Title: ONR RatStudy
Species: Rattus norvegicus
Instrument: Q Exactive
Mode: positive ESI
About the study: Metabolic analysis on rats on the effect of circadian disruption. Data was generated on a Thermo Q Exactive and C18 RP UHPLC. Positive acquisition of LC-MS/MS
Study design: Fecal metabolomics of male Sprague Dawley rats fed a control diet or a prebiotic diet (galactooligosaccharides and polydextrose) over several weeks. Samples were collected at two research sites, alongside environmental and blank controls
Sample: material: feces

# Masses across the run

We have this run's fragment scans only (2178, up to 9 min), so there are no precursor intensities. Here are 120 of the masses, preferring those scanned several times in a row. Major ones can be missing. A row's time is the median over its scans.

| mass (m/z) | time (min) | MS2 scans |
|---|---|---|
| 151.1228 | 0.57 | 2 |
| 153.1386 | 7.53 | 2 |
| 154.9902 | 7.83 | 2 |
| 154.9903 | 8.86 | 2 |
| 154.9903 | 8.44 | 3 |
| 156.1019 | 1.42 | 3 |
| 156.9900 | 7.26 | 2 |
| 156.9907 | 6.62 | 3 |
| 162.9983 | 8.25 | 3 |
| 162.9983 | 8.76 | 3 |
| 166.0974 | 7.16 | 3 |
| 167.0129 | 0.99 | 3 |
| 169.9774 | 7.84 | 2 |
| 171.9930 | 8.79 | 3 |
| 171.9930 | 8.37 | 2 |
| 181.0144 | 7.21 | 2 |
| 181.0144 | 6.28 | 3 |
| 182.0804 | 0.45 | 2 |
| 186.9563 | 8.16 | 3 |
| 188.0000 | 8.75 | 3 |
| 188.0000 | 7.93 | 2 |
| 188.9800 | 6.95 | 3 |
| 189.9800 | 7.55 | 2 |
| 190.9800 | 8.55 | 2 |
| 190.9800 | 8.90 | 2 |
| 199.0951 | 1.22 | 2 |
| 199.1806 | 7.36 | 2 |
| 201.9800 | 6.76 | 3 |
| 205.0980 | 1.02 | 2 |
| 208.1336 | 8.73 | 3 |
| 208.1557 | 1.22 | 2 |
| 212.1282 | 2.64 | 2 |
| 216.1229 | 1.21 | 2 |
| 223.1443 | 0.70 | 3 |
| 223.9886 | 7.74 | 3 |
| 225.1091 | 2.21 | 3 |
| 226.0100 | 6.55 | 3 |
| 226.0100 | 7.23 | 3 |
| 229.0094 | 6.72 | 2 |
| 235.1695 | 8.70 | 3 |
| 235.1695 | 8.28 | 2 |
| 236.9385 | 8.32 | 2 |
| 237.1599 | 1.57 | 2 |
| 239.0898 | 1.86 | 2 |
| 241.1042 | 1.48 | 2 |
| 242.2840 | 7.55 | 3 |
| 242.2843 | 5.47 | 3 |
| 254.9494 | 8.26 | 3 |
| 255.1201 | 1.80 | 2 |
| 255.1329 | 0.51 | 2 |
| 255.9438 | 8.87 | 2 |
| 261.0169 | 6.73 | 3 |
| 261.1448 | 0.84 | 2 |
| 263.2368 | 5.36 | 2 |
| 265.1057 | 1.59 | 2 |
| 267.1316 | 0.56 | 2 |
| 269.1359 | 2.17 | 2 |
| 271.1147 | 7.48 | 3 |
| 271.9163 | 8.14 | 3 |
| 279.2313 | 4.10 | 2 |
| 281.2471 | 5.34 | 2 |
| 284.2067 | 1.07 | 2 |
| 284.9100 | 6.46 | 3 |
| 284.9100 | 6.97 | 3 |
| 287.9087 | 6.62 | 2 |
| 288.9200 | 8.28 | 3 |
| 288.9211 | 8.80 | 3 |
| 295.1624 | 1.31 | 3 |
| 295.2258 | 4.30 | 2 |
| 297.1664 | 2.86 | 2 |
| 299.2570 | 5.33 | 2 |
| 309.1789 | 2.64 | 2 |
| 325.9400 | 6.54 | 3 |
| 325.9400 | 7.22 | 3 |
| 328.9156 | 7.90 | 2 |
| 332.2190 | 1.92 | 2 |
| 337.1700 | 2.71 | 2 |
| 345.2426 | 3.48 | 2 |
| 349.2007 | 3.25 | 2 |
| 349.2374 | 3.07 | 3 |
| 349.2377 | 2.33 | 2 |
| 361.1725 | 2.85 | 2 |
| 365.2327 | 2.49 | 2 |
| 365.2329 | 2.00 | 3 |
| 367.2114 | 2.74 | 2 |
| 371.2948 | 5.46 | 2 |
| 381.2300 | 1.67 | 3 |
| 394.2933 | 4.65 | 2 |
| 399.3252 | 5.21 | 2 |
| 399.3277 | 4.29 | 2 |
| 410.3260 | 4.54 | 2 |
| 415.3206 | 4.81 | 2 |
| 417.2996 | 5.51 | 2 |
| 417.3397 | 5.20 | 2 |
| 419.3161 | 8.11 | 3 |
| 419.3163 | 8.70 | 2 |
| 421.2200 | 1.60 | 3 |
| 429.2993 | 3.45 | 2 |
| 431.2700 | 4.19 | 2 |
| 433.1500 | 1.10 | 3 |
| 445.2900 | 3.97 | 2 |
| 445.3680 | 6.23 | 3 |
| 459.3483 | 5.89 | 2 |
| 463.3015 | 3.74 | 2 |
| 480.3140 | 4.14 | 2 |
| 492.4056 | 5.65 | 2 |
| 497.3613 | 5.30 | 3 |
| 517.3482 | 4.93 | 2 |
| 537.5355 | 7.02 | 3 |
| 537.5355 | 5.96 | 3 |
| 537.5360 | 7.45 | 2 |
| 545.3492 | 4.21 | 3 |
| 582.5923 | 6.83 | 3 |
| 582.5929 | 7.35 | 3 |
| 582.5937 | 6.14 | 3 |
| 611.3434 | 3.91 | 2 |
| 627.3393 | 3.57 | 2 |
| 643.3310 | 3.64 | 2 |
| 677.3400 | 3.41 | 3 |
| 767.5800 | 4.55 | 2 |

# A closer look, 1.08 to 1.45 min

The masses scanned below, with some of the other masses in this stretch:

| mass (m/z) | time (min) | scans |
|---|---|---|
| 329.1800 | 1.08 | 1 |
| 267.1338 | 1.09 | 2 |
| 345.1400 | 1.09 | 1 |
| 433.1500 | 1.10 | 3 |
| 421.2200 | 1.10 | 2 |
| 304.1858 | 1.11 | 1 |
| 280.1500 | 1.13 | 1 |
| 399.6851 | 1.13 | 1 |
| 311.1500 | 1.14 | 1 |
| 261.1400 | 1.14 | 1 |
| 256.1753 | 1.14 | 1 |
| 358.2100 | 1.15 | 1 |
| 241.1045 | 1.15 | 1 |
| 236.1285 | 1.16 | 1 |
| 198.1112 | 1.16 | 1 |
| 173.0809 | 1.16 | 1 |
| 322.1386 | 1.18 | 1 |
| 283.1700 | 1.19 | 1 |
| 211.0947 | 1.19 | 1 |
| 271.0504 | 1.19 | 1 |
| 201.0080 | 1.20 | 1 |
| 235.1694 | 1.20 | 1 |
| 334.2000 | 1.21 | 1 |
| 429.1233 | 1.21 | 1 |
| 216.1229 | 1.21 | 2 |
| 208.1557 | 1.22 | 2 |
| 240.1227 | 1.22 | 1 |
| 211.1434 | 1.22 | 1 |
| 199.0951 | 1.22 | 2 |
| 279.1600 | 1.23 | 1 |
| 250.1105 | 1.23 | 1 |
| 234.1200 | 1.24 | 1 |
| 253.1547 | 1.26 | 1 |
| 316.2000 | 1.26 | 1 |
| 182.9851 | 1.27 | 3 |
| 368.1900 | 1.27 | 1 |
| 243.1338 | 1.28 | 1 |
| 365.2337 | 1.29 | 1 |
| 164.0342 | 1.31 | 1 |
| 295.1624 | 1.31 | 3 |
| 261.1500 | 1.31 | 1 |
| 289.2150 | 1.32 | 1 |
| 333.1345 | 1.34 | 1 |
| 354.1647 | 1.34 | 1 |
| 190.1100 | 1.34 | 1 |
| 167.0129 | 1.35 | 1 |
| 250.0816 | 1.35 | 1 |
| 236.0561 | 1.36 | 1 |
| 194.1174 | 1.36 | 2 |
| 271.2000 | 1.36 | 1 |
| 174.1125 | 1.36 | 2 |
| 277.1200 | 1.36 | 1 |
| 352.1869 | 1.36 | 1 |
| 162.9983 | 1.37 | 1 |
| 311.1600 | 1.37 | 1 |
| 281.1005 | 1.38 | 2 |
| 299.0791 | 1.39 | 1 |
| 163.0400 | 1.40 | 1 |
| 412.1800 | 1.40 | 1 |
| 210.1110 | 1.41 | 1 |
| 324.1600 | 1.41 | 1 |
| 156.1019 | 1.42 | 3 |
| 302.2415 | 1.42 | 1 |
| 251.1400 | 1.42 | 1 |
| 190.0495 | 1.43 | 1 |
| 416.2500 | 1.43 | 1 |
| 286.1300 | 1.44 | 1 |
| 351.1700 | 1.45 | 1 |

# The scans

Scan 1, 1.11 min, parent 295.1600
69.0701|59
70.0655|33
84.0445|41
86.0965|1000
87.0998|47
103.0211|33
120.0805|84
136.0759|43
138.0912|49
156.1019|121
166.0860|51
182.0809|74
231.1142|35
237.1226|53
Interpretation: By mass alone: 120.0805 C8H10N+, 86.0965 C5H12N+, 69.0701 C5H9+. Tentative formulas, best first: C10H23N4O6+, score 0.09. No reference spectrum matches.

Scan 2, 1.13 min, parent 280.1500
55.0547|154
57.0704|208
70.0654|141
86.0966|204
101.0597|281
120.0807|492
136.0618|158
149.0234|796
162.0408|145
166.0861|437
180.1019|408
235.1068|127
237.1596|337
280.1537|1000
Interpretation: By mass alone: 86.0966 C5H12N+, 70.0654 C4H8N+, 57.0704 C4H9+, 55.0547 C4H7+. No formula scored well. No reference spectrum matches.

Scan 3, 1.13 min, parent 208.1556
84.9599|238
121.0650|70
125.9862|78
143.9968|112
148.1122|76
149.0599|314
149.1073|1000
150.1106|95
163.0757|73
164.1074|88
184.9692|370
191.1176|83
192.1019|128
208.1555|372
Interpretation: Ion formula probably C10H18N5+. The call may need more than this one scan.

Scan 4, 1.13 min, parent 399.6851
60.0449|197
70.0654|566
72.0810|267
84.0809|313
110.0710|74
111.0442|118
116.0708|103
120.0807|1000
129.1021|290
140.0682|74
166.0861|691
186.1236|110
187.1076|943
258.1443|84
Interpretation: By mass alone: 120.0807 C8H10N+, 116.0708 C5H10NO2+, 84.0809 C5H10N+, 72.0810 C4H10N+, 70.0654 C4H8N+, 60.0449 C2H6NO+. No formula scored well. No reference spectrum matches.

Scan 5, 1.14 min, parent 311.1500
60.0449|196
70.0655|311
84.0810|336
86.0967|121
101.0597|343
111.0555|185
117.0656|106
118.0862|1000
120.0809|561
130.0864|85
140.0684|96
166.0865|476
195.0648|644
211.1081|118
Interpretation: By mass alone: 120.0809 C8H10N+, 118.0862 C5H12NO2+, 117.0656 C4H9N2O2+, 111.0555 C5H7N2O+, 86.0967 C5H12N+, 84.0810 C5H10N+, 70.0655 C4H8N+, 60.0449 C2H6NO+. No formula scored well. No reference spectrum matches.

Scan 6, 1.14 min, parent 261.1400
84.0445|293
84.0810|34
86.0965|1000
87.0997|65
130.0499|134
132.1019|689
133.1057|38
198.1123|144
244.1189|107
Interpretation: By mass alone: 86.0965 C5H12N+, 84.0445 C4H6NO+. No formula scored well. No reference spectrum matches.

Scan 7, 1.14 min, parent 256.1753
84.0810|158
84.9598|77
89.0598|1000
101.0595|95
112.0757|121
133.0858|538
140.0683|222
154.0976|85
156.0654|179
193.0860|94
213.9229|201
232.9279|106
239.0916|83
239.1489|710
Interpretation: [M+NH4]+ of C10H22O6, probably pentaethylene glycol, OCCOCCOCCOCCOCCO. (p = 0.77). Class: Organooxygen compounds.
Peak formulas, by exact mass: m/z 89.0598 C4H9O2+ from *CCOCCO; m/z 101.0595 C5H9O2+; m/z 133.0858 C6H13O3+ from *CCOCCOCCO; m/z 239.1489 C10H23O6+ (loss of NH3)
Candidates for C10H22O6 [M+NH4]+, with the chance of each: 77% pentaethylene glycol, OCCOCCOCCOCCOCCO; 23% not listed

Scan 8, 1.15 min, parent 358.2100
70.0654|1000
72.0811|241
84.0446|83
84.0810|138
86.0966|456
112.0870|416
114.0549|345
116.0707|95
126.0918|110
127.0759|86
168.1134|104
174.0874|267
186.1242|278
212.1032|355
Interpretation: Ion formula probably C15H28N5O5+. The call may need more than this one scan. (p = 0.64).
Peak formulas, by exact mass: m/z 70.0654 C4H8N+; m/z 72.0811 C4H10N+; m/z 84.0446 C4H6NO+; m/z 84.0810 C5H10N+; m/z 86.0966 C5H12N+; m/z 112.0870 C5H10N3+; m/z 114.0549 C5H8NO2+; m/z 116.0707 C5H10NO2+; m/z 126.0918 C7H12NO+; m/z 127.0759 C7H11O2+; m/z 168.1134 C8H14N3O+; m/z 174.0874 C6H12N3O3+; m/z 186.1242 C8H16N3O2+; m/z 212.1032 C9H14N3O3+

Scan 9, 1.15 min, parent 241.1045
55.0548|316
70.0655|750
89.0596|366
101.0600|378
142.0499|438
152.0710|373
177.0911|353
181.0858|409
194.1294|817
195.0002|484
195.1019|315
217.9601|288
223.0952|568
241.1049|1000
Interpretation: Precursor loses H2O to 223.0952. By mass alone: 89.0596 C4H9O2+, 70.0655 C4H8N+, 55.0548 C4H7+. No formula scored well. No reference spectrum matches.

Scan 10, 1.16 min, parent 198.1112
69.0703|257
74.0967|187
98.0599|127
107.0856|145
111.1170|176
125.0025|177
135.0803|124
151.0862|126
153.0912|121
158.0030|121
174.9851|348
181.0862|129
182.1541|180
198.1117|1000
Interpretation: Ion formula probably C10H16NO3+. (p = 0.78).
Peak formulas, by exact mass: m/z 69.0703 C5H9+; m/z 74.0967 C4H12N+; m/z 98.0599 C5H8NO+; m/z 107.0856 C8H11+ (loss of C2H5NO3); m/z 111.1170 C8H15+ (loss of C2HNO3); m/z 135.0803 C9H11O+ (loss of CH5NO2); m/z 153.0912 C9H13O2+ (loss of CH3NO); m/z 181.0862 C10H13O3+ (loss of NH3); m/z 198.1117 precursor

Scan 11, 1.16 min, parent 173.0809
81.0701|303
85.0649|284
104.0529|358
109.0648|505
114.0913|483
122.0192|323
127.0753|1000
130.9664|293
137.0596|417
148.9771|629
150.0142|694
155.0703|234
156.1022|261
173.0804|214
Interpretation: Precursor loses H2O to 155.0703, 2 H2O to 137.0596, CH2O2 to 127.0753, CH2O2 + H2O to 109.0648. By mass alone: 81.0701 C6H9+. No formula scored well. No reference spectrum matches.

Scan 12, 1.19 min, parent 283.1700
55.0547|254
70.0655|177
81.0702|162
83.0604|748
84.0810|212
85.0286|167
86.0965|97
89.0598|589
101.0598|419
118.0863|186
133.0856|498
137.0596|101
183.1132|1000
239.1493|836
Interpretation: By mass alone: 118.0863 C5H12NO2+, 89.0598 C4H9O2+, 86.0965 C5H12N+, 85.0286 C4H5O2+, 84.0810 C5H10N+, 83.0604 C4H7N2+, 81.0702 C6H9+, 70.0655 C4H8N+, 55.0547 C4H7+. No formula scored well. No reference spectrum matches.

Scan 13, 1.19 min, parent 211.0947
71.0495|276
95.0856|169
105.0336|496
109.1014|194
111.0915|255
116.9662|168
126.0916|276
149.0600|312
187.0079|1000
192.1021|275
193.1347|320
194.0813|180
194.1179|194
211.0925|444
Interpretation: By mass alone: 109.1014 C8H13+, 95.0856 C7H11+, 71.0495 C4H7O+. No formula scored well. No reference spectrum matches.

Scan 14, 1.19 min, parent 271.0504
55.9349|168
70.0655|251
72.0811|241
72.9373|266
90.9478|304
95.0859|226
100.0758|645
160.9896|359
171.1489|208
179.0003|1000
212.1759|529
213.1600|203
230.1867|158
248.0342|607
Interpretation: Reads as iron adduct ion (FeC10H17NO4+). (p = 0.81)

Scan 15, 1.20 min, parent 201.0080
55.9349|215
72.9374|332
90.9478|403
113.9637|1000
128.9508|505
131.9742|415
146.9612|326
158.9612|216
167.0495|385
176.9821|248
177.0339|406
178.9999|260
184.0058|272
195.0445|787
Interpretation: Likely inorganic or metal-containing ion. (p = 0.80)

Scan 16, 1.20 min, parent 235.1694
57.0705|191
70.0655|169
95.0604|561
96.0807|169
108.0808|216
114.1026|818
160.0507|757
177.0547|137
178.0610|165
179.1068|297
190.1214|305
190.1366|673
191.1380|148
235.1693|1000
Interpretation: Precursor loses C4H8 to 179.1068. By mass alone: 70.0655 C4H8N+, 57.0705 C4H9+. No formula scored well. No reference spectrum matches.

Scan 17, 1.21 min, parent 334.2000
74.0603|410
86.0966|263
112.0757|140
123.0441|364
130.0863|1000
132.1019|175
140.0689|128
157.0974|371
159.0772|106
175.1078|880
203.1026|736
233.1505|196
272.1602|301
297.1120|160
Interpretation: By mass alone: 86.0966 C5H12N+, 74.0603 C3H8NO+. No formula scored well. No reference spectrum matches.

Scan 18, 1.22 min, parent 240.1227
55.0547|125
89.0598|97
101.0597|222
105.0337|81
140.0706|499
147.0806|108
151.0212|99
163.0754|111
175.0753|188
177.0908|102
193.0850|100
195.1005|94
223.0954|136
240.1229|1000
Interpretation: Ion formula probably C12H18NO4+. (p = 0.80).
Peak formulas, by exact mass: m/z 55.0547 C4H7+; m/z 89.0598 C4H9O2+; m/z 101.0597 C5H9O2+; m/z 105.0337 C7H5O+; m/z 140.0706 C7H10NO2+; m/z 147.0806 C10H11O+ (loss of C2H7NO3); m/z 163.0754 C10H11O2+ (loss of C2H7NO2); m/z 175.0753 C11H11O2+; m/z 177.0908 C11H13O2+ (loss of CH5NO2); m/z 193.0850 C11H13O3+ (loss of CH5NO); m/z 195.1005 C11H15O3+ (loss of CH3NO); m/z 223.0954 C12H15O4+ (loss of NH3); m/z 240.1229 precursor

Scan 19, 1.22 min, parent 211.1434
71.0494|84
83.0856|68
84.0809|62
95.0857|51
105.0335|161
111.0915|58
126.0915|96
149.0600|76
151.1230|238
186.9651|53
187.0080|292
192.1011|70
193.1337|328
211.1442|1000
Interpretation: Ion formula probably C11H19N2O2+. A better scan would help confirm this. (p = 0.84).
Peak formulas, by exact mass: m/z 71.0494 C4H7O+; m/z 83.0856 C6H11+; m/z 84.0809 C5H10N+; m/z 95.0857 C7H11+; m/z 105.0335 C7H5O+; m/z 111.0915 C6H11N2+; m/z 126.0915 C7H12NO+ (loss of C4H7NO); m/z 151.1230 C9H15N2+ (loss of C2H4O2); m/z 193.1337 C11H17N2O+ (loss of H2O); m/z 211.1442 precursor

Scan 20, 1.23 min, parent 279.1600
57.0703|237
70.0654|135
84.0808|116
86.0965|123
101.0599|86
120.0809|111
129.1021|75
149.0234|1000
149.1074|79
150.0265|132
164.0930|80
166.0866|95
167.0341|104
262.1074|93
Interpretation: By mass alone: 149.1074 C9H13N2+, 120.0809 C8H10N+, 86.0965 C5H12N+, 84.0808 C5H10N+, 70.0654 C4H8N+, 57.0703 C4H9+. No formula scored well. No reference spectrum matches.

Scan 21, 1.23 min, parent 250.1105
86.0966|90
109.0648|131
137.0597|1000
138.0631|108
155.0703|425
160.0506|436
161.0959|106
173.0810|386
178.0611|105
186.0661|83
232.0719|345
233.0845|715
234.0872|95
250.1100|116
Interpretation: C10H20NO4S+; most likely C10H16O4S as [M+NH4]+. No structure assigned. (p = 0.81).
Peak formulas, by exact mass: m/z 109.0648 C7H9O+; m/z 137.0597 C8H9O2+; m/z 155.0703 C8H11O3+; m/z 173.0810 C8H13O4+ (loss of C2H7NS); m/z 233.0845 C10H17O4S+ (loss of NH3); m/z 250.1100 precursor

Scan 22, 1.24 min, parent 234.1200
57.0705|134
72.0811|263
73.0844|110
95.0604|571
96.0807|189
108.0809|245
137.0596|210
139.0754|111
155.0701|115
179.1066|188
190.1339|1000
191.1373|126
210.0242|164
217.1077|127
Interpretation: By mass alone: 108.0809 C7H10N+, 96.0807 C6H10N+, 95.0604 C5H7N2+, 72.0811 C4H10N+, 57.0705 C4H9+. No formula scored well. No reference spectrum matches.

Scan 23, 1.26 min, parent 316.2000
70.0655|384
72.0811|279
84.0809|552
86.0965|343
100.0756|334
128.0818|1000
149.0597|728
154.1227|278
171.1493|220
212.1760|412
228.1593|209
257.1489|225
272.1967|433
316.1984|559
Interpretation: Ion formula probably C16H27N3NaO2+. This ion alone may not settle the call. (p = 0.75).
Peak formulas, by exact mass: m/z 70.0655 C4H8N+; m/z 72.0811 C4H10N+; m/z 84.0809 C5H10N+; m/z 86.0965 C5H12N+; m/z 100.0756 C5H10NO+; m/z 128.0818 C5H10N3O+; m/z 149.0597 C9H9O2+; m/z 154.1227 C9H16NO+; m/z 171.1493 C9H19N2O+; m/z 212.1760 C11H22N3O+; m/z 228.1593 C13H21N2Na+•; m/z 257.1489 C13H20N3NaO+•; m/z 316.1984 precursor

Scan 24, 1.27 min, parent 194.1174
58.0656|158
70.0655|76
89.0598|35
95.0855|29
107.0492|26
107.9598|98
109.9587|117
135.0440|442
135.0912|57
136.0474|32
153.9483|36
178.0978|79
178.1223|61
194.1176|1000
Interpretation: C11H16NO2+; most likely C11H15NO2 as [M+H]+. No structure assigned. (p = 0.87).
Peak formulas, by exact mass: m/z 58.0656 C3H8N+; m/z 70.0655 C4H8N+; m/z 95.0855 C7H11+ (loss of C4H5NO2); m/z 107.0492 C7H7O+ (loss of C4H9NO); m/z 135.0440 C8H7O2+ (loss of C3H9N); m/z 178.0978 C11H14O2+•; m/z 194.1176 precursor

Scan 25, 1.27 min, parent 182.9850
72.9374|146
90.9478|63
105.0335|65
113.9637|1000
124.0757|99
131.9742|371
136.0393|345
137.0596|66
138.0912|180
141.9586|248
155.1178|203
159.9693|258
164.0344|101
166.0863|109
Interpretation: Likely inorganic or metal-containing ion. A better scan would help confirm this. (p = 0.78)

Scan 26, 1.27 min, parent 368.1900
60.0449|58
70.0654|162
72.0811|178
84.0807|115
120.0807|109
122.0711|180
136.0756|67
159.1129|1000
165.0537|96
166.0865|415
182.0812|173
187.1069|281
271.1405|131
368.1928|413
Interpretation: By mass alone: 120.0807 C8H10N+, 84.0807 C5H10N+, 72.0811 C4H10N+, 70.0654 C4H8N+, 60.0449 C2H6NO+. No formula scored well. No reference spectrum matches.

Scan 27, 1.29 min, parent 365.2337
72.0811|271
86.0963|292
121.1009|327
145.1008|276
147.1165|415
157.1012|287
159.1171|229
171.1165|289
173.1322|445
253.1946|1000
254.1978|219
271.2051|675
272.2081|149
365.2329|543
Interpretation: By mass alone: 173.1322 C13H17+, 171.1165 C13H15+, 159.1171 C12H15+, 157.1012 C12H13+, 147.1165 C11H15+, 145.1008 C11H13+, 86.0963 C5H12N+, 72.0811 C4H10N+. Tentative formulas, best first: C22H29N4O+, score 0.32. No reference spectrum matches.

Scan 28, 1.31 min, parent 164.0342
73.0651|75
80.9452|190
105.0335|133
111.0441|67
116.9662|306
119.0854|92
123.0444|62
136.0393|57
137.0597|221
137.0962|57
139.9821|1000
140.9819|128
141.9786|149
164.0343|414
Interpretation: Ion formula probably C8H6NO3+. The call may need more than this one scan. Some main peaks are unassigned, so the spectrum may be mixed.

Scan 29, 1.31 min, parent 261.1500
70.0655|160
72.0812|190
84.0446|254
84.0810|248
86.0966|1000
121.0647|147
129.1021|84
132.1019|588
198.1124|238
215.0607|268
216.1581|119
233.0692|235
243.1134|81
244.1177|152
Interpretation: By mass alone: 72.0812 C4H10N+, 70.0655 C4H8N+. No formula scored well. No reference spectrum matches.

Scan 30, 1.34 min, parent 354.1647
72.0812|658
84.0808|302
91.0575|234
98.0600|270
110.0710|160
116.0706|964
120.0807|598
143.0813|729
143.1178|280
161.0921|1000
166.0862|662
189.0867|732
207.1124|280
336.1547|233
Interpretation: Likely Ser-Thr-Phe, CC(O)C(NC(=O)C(N)CO)C(=O)NC(Cc1ccccc1)C(=O)O or a close isomer (C16H23N3O6, [M+H]+). (p = 0.71). Class: Polypeptides.
Peak formulas, by exact mass: m/z 72.0812 C4H10N+; m/z 84.0808 C5H10N+; m/z 98.0600 C5H8NO+; m/z 110.0710 C5H8N3+; m/z 116.0706 C5H10NO2+; m/z 120.0807 C8H10N+; m/z 143.0813 C6H11N2O2+; m/z 143.1178 C7H15N2O+; m/z 161.0921 C6H13N2O3+; m/z 166.0862 C9H12NO2+; m/z 189.0867 C7H13N2O4+; m/z 207.1124 C11H15N2O2+; m/z 336.1547 C16H22N3O5+ (loss of H2O)

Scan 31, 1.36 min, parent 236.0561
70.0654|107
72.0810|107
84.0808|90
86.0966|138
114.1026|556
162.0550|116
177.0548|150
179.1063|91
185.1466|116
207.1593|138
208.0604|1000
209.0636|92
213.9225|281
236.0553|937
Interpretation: C11H10NO5+; most likely C11H9NO5 as [M+H]+. No structure assigned.

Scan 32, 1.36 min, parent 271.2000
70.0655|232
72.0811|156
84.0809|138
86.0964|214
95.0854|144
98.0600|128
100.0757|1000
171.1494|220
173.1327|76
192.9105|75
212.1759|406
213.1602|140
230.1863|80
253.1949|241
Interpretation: By mass alone: 95.0854 C7H11+, 86.0964 C5H12N+, 84.0809 C5H10N+, 72.0811 C4H10N+, 70.0655 C4H8N+. Tentative formulas, best first: C14H27N2O3+, score 0.20. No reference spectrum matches.

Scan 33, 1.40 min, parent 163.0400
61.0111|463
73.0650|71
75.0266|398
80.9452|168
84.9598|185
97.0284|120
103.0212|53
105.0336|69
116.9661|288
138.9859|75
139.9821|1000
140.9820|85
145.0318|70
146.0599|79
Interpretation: Ion formula probably C9H7O3+. A better scan would help confirm this. Some main peaks are unassigned, so the spectrum may be mixed.

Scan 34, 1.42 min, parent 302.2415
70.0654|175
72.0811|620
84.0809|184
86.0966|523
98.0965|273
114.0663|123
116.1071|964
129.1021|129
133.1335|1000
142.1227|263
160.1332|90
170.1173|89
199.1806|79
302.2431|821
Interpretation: C15H32N3O3+; most likely C15H31N3O3 as [M+H]+. No structure assigned. (p = 0.83). Class: Carboxylic acids and derivatives.
Peak formulas, by exact mass: m/z 70.0654 C4H8N+; m/z 72.0811 C4H10N+; m/z 84.0809 C5H10N+; m/z 86.0966 C5H12N+; m/z 98.0965 C6H12N+; m/z 114.0663 C4H8N3O+; m/z 116.1071 C6H14NO+; m/z 129.1021 C6H13N2O+; m/z 133.1335 C6H17N2O+; m/z 142.1227 C8H16NO+; m/z 160.1332 C8H18NO2+; m/z 170.1173 C9H16NO2+; m/z 199.1806 C11H23N2O+; m/z 302.2431 precursor

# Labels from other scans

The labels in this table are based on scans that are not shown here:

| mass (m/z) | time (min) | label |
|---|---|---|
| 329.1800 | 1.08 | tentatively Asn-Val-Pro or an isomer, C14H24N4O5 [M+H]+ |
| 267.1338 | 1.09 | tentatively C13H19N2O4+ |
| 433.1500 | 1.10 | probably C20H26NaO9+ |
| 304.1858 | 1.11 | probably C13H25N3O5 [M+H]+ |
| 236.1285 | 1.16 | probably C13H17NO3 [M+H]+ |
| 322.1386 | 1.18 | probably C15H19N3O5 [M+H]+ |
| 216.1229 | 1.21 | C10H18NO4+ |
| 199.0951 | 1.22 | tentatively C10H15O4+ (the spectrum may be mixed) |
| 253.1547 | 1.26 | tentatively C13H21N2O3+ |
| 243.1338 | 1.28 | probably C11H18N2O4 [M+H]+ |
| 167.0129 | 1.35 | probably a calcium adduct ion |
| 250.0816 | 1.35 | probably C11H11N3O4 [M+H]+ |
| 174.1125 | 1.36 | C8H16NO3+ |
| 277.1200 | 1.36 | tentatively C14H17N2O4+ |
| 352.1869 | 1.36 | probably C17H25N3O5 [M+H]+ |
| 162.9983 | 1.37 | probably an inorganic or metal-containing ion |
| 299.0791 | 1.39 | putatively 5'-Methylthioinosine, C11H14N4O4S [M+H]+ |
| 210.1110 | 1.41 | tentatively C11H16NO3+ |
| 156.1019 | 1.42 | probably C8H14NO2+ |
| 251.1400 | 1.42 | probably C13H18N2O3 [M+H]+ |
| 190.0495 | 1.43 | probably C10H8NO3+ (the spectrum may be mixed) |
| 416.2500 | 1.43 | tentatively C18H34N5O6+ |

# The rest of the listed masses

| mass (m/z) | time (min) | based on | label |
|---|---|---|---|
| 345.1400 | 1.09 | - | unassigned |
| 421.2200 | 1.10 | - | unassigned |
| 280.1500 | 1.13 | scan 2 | unassigned |
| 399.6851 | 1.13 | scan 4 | unassigned |
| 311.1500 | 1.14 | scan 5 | unassigned |
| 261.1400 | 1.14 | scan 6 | unassigned |
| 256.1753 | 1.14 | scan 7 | likely pentaethylene glycol, C10H22O6 [M+NH4]+, usually a lab contaminant |
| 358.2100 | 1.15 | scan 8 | tentatively C15H28N5O5+ |
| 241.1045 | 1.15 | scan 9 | unassigned |
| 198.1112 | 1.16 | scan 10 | tentatively C10H16NO3+ |
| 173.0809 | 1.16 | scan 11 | unassigned |
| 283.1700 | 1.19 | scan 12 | unassigned |
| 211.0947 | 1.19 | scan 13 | unassigned |
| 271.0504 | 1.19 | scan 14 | probably an iron adduct ion |
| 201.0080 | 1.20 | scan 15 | probably an inorganic or metal-containing ion |
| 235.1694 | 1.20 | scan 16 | unassigned |
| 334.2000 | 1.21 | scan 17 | unassigned |
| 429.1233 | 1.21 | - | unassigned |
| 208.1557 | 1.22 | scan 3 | tentatively C10H18N5+ |
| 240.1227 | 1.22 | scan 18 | tentatively C12H18NO4+ |
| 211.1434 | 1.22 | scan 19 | tentatively C11H19N2O2+ |
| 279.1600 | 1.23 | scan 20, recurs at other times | unassigned (perhaps background, or a peak's tail) |
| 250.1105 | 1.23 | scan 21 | probably C10H16O4S [M+NH4]+ |
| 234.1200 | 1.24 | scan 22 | unassigned |
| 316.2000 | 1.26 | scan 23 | tentatively C16H27N3NaO2+ |
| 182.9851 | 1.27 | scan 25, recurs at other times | probably an inorganic or metal-containing ion (perhaps background, or a peak's tail) |
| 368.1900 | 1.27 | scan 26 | unassigned |
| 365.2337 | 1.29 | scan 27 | unassigned |
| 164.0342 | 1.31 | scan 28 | tentatively C8H6NO3+ (the spectrum may be mixed) |
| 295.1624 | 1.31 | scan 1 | unassigned |
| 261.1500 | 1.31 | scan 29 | unassigned |
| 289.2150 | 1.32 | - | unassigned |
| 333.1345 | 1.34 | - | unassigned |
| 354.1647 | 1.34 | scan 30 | likely Ser-Thr-Phe or an isomer, C16H23N3O6 [M+H]+ |
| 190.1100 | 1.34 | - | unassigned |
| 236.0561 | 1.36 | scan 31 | probably C11H9NO5 [M+H]+ |
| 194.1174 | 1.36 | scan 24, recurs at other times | probably C11H15NO2 [M+H]+ (perhaps background, or a peak's tail) |
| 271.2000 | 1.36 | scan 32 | unassigned |
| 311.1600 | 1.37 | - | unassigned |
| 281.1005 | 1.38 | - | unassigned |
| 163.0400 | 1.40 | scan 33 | tentatively C9H7O3+ (the spectrum may be mixed) |
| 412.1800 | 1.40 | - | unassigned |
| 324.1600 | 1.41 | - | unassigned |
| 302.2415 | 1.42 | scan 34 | probably C15H31N3O3 [M+H]+ |
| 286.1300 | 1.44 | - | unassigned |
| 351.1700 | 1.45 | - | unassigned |